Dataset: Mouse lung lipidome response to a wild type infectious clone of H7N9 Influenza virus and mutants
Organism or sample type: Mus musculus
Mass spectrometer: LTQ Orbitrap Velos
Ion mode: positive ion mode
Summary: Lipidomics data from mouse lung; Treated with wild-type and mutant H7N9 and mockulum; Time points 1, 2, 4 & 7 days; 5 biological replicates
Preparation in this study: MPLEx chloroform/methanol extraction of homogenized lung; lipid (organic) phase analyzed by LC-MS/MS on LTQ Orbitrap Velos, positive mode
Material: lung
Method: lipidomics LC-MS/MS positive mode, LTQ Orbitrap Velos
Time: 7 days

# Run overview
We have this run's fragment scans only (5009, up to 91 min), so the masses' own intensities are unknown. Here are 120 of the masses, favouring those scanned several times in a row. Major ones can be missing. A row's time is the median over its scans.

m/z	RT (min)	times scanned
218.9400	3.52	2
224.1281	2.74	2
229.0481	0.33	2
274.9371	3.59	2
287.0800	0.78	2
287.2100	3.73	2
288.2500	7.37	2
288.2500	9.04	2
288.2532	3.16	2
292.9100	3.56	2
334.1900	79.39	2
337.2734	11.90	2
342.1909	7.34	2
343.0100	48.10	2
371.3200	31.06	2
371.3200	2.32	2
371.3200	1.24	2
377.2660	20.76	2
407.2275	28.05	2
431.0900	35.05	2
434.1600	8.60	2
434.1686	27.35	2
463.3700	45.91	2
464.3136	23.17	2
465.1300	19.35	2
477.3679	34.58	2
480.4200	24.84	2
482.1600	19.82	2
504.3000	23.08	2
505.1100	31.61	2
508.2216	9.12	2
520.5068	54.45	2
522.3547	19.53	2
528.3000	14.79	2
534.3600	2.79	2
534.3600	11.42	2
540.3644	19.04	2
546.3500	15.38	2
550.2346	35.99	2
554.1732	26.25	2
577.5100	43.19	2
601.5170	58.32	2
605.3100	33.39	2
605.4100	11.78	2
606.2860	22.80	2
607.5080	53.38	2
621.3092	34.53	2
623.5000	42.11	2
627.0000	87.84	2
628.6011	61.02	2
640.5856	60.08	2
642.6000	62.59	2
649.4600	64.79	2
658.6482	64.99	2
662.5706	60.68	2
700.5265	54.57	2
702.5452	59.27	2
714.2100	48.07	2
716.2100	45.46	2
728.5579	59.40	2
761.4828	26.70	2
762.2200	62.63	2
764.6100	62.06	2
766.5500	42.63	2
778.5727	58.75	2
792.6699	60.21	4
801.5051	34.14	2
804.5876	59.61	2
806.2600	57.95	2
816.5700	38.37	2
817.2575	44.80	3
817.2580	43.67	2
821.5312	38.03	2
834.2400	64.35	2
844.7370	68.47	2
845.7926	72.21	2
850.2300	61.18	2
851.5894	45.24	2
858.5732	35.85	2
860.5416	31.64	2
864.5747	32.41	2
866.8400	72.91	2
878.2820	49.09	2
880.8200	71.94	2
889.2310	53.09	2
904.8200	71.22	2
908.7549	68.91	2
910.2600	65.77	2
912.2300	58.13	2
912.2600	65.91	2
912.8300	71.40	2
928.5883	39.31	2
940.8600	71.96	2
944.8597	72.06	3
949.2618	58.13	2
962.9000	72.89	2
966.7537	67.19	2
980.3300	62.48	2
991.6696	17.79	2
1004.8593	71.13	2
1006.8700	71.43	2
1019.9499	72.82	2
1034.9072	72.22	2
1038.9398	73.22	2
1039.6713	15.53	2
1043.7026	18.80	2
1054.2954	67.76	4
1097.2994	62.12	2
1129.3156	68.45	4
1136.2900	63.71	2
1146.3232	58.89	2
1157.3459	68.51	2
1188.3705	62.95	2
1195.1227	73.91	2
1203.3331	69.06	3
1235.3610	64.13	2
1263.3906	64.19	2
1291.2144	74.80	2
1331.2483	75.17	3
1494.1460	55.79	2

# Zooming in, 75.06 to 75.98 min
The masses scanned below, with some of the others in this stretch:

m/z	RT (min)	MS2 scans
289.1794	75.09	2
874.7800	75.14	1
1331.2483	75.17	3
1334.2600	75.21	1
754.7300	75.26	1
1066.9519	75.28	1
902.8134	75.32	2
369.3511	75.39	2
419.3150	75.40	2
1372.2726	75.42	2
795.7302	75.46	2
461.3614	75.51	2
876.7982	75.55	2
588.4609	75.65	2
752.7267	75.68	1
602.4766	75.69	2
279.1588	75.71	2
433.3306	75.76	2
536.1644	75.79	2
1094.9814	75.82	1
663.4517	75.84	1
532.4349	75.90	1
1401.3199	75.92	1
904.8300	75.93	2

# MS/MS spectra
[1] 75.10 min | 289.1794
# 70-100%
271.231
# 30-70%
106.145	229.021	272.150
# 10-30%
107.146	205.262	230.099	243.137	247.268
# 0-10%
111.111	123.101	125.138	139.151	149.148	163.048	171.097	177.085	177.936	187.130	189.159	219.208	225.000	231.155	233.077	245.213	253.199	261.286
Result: Tentative composition C18H25O3+. This scan alone may not settle the call. Some main peaks are unassigned, so the spectrum may be mixed.

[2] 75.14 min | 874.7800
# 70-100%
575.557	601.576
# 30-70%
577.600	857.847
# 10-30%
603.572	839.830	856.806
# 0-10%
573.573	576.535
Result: Tentative composition C55H104NO6+.

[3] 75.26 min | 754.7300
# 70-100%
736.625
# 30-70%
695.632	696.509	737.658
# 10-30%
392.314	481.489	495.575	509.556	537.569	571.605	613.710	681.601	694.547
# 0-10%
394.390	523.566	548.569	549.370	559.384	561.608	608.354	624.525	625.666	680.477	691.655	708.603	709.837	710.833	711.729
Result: Tentative composition C47H96NO5+. This scan alone may not settle the call.

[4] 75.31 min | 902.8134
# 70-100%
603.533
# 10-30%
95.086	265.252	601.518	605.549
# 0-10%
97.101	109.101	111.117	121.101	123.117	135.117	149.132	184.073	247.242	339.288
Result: Assigned product ions: 605.549 C39H73O4+, 603.533 C39H71O4+, 601.518 C39H69O4+, 265.252 C18H33O+, 121.101 C9H13+, 95.086 C7H11+. [M+NH4]+ of TG 54:3, C57H104O6 (rule-based lipid annotation).

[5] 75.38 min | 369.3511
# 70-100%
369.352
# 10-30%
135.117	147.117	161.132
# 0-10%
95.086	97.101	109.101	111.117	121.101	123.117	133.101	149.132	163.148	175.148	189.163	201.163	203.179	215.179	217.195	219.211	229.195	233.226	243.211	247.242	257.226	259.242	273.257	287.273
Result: Assigned ions: 161.132 C12H17+, 147.117 C11H15+, 135.117 C10H15+, 109.101 C8H13+. Composition C27H45+; not identified further. (p = 1.00) Likely class: Steroids and steroid derivatives.

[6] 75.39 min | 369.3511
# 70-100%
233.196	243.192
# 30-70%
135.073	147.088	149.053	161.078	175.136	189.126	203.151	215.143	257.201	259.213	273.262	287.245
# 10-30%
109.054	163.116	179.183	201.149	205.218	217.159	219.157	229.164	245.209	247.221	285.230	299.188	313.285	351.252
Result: Composition C27H45+; not identified further. This scan alone may not settle the call. Some main peaks are unassigned, so the spectrum may be mixed.

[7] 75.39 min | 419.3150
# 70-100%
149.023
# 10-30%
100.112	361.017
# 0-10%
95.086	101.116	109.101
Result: Assigned product ions: 149.023 C8H5O3+, 109.101 C8H13+. C26H43O4+; most likely C26H42O4 as [M+H]+. No structure assigned. (p = 0.96) Likely class: Benzene and substituted derivatives.

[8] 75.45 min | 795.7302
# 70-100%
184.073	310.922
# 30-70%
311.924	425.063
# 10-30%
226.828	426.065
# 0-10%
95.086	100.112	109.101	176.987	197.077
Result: By mass alone: 109.101 C8H13+, 100.112 C6H14N+, 95.086 C7H11+.

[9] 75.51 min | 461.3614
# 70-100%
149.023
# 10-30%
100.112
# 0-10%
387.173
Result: C29H49O4+; most likely C29H48O4 as [M+H]+. No structure assigned. (p = 0.92). Likely class: Benzene and substituted derivatives.
Ranked candidates for C29H48O4 [M+H]+:
1-O-decyl 2-O-undecyl benzene-1,2-dicarboxylate, CCCCCCCCCCCOC(=O)c1ccccc1C(=O)OCCCCCCCCCC, p=0.16
2-henicosoxycarbonylbenzoic acid, CCCCCCCCCCCCCCCCCCCCCOC(=O)c1ccccc1C(=O)O, p=0.10
2-O-heptan-2-yl 1-O-tetradecyl benzene-1,2-dicarboxylate, CCCCCCCCCCCCCCOC(=O)c1ccccc1C(=O)OC(C)CCCCC, p=0.03
not listed, p=0.71

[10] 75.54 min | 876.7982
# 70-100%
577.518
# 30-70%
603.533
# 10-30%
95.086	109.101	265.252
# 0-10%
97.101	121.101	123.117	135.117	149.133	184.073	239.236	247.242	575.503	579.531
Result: Fragments: 603.533 C39H71O4+, 577.518 C37H69O4+, 265.252 C18H33O+, 121.101 C9H13+, 109.101 C8H13+, 95.086 C7H11+. triacylglycerol; TG 52:2; C55H102O6; [M+NH4]+.

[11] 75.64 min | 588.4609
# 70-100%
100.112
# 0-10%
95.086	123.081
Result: Ranked ion formulas (unconfirmed): C36H62NO5+, score 0.87. Assuming C36H62NO5+: peaks explained: 123.081 C8H11O+, 95.086 C7H11+.

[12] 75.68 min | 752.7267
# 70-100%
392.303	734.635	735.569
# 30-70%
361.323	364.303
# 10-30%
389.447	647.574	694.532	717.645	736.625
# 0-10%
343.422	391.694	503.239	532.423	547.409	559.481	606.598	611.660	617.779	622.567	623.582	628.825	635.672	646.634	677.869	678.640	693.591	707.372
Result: Peaks explained: 635.672 C43H87O2+, 606.598 C43H76N+. Tentative composition C51H94NO2+. Some main peaks are unassigned, so the spectrum may be mixed.

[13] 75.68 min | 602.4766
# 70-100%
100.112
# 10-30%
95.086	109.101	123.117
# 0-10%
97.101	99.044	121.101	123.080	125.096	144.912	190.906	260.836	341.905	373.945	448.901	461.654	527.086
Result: Ranked ion formulas (unconfirmed): C37H64NO5+, score 0.85. Assuming C37H64NO5+: fragments: 123.117 C9H15+, 121.101 C9H13+, 109.101 C8H13+, 95.086 C7H11+.

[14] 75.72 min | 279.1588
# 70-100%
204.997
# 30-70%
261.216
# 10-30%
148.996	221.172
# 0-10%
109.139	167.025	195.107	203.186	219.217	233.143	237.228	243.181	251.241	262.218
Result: Composition C16H23O4+; not identified further. This scan alone may not settle the call. Some main peaks are unassigned, so the spectrum may be mixed.

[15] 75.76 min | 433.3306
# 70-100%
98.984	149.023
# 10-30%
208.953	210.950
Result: Tentative composition C27H45O4+. Some main peaks are unassigned, so the spectrum may be mixed.

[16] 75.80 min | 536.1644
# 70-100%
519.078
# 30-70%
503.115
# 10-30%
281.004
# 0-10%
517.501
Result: Likely siloxane background ion. This scan alone may not settle the call. (p = 0.93)

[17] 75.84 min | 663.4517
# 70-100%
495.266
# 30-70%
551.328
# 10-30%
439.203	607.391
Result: Peaks explained: 607.391 C38H56O4P+, 551.328 C34H48O4P+, 495.266 C30H40O4P+, 439.203 C26H32O4P+. [M+H]+ of Tris(2,4-di-tert-butylphenyl)phosphate (C42H63O4P); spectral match. CC(C)(C)c1ccc(OP(=O)(Oc2ccc(C(C)(C)C)cc2C(C)(C)C)Oc2ccc(C(C)(C)C)cc2C(C)(C)C)c(C(C)(C)C)c1. Class: Organic acids and derivatives / Organic phosphoric acids and derivatives.

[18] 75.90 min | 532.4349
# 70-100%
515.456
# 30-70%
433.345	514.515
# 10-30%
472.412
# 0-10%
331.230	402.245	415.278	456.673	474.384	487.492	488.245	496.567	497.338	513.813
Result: Tentative composition C33H58NO4+. This scan alone may not settle the call.

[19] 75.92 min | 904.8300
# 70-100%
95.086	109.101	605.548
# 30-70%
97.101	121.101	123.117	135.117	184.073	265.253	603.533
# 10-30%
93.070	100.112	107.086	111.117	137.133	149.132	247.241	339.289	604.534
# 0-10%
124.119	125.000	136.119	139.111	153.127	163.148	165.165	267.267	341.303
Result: Assigned product ions: 605.548 C39H73O4+, 109.101 C8H13+, 95.086 C7H11+. The ion is best explained as C57H110NO6+.

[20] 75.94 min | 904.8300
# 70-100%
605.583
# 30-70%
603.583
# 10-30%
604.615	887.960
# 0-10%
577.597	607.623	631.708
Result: Composition C57H110NO6+; not identified further. This scan alone may not settle the call.

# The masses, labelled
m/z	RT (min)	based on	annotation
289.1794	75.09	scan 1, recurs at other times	tentatively C18H25O3+ (the spectrum may be mixed) (perhaps background, or a peak's tail)
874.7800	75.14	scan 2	tentatively C55H104NO6+
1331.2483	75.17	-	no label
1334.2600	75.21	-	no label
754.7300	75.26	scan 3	tentatively C47H96NO5+
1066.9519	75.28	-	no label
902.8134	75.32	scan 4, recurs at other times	TG 54:3, C57H104O6 [M+NH4]+ (perhaps background, or a peak's tail)
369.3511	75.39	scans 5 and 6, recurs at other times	C27H45+ (perhaps background, or a peak's tail)
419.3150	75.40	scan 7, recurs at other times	probably C26H42O4 [M+H]+ (perhaps background, or a peak's tail)
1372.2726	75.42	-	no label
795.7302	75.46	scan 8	no label
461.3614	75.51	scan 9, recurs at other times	probably C29H48O4 [M+H]+ (perhaps background, or a peak's tail)
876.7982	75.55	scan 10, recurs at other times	TG 52:2, C55H102O6 [M+NH4]+ (perhaps background, or a peak's tail)
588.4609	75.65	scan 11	no label
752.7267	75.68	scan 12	tentatively C51H94NO2+ (the spectrum may be mixed)
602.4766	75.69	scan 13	no label
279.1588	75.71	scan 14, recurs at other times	probably C16H23O4+ (the spectrum may be mixed) (perhaps background, or a peak's tail)
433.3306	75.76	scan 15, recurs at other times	tentatively C27H45O4+ (the spectrum may be mixed) (perhaps background, or a peak's tail)
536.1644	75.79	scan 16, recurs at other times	probably a siloxane background ion (perhaps background, or a peak's tail)
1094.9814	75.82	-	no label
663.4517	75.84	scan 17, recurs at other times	putatively Tris(2,4-di-tert-butylphenyl)phosphate, C42H63O4P [M+H]+, usually a lab contaminant (perhaps background, or a peak's tail)
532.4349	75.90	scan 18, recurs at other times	tentatively C33H58NO4+ (perhaps background, or a peak's tail)
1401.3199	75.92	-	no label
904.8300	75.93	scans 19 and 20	C57H110NO6+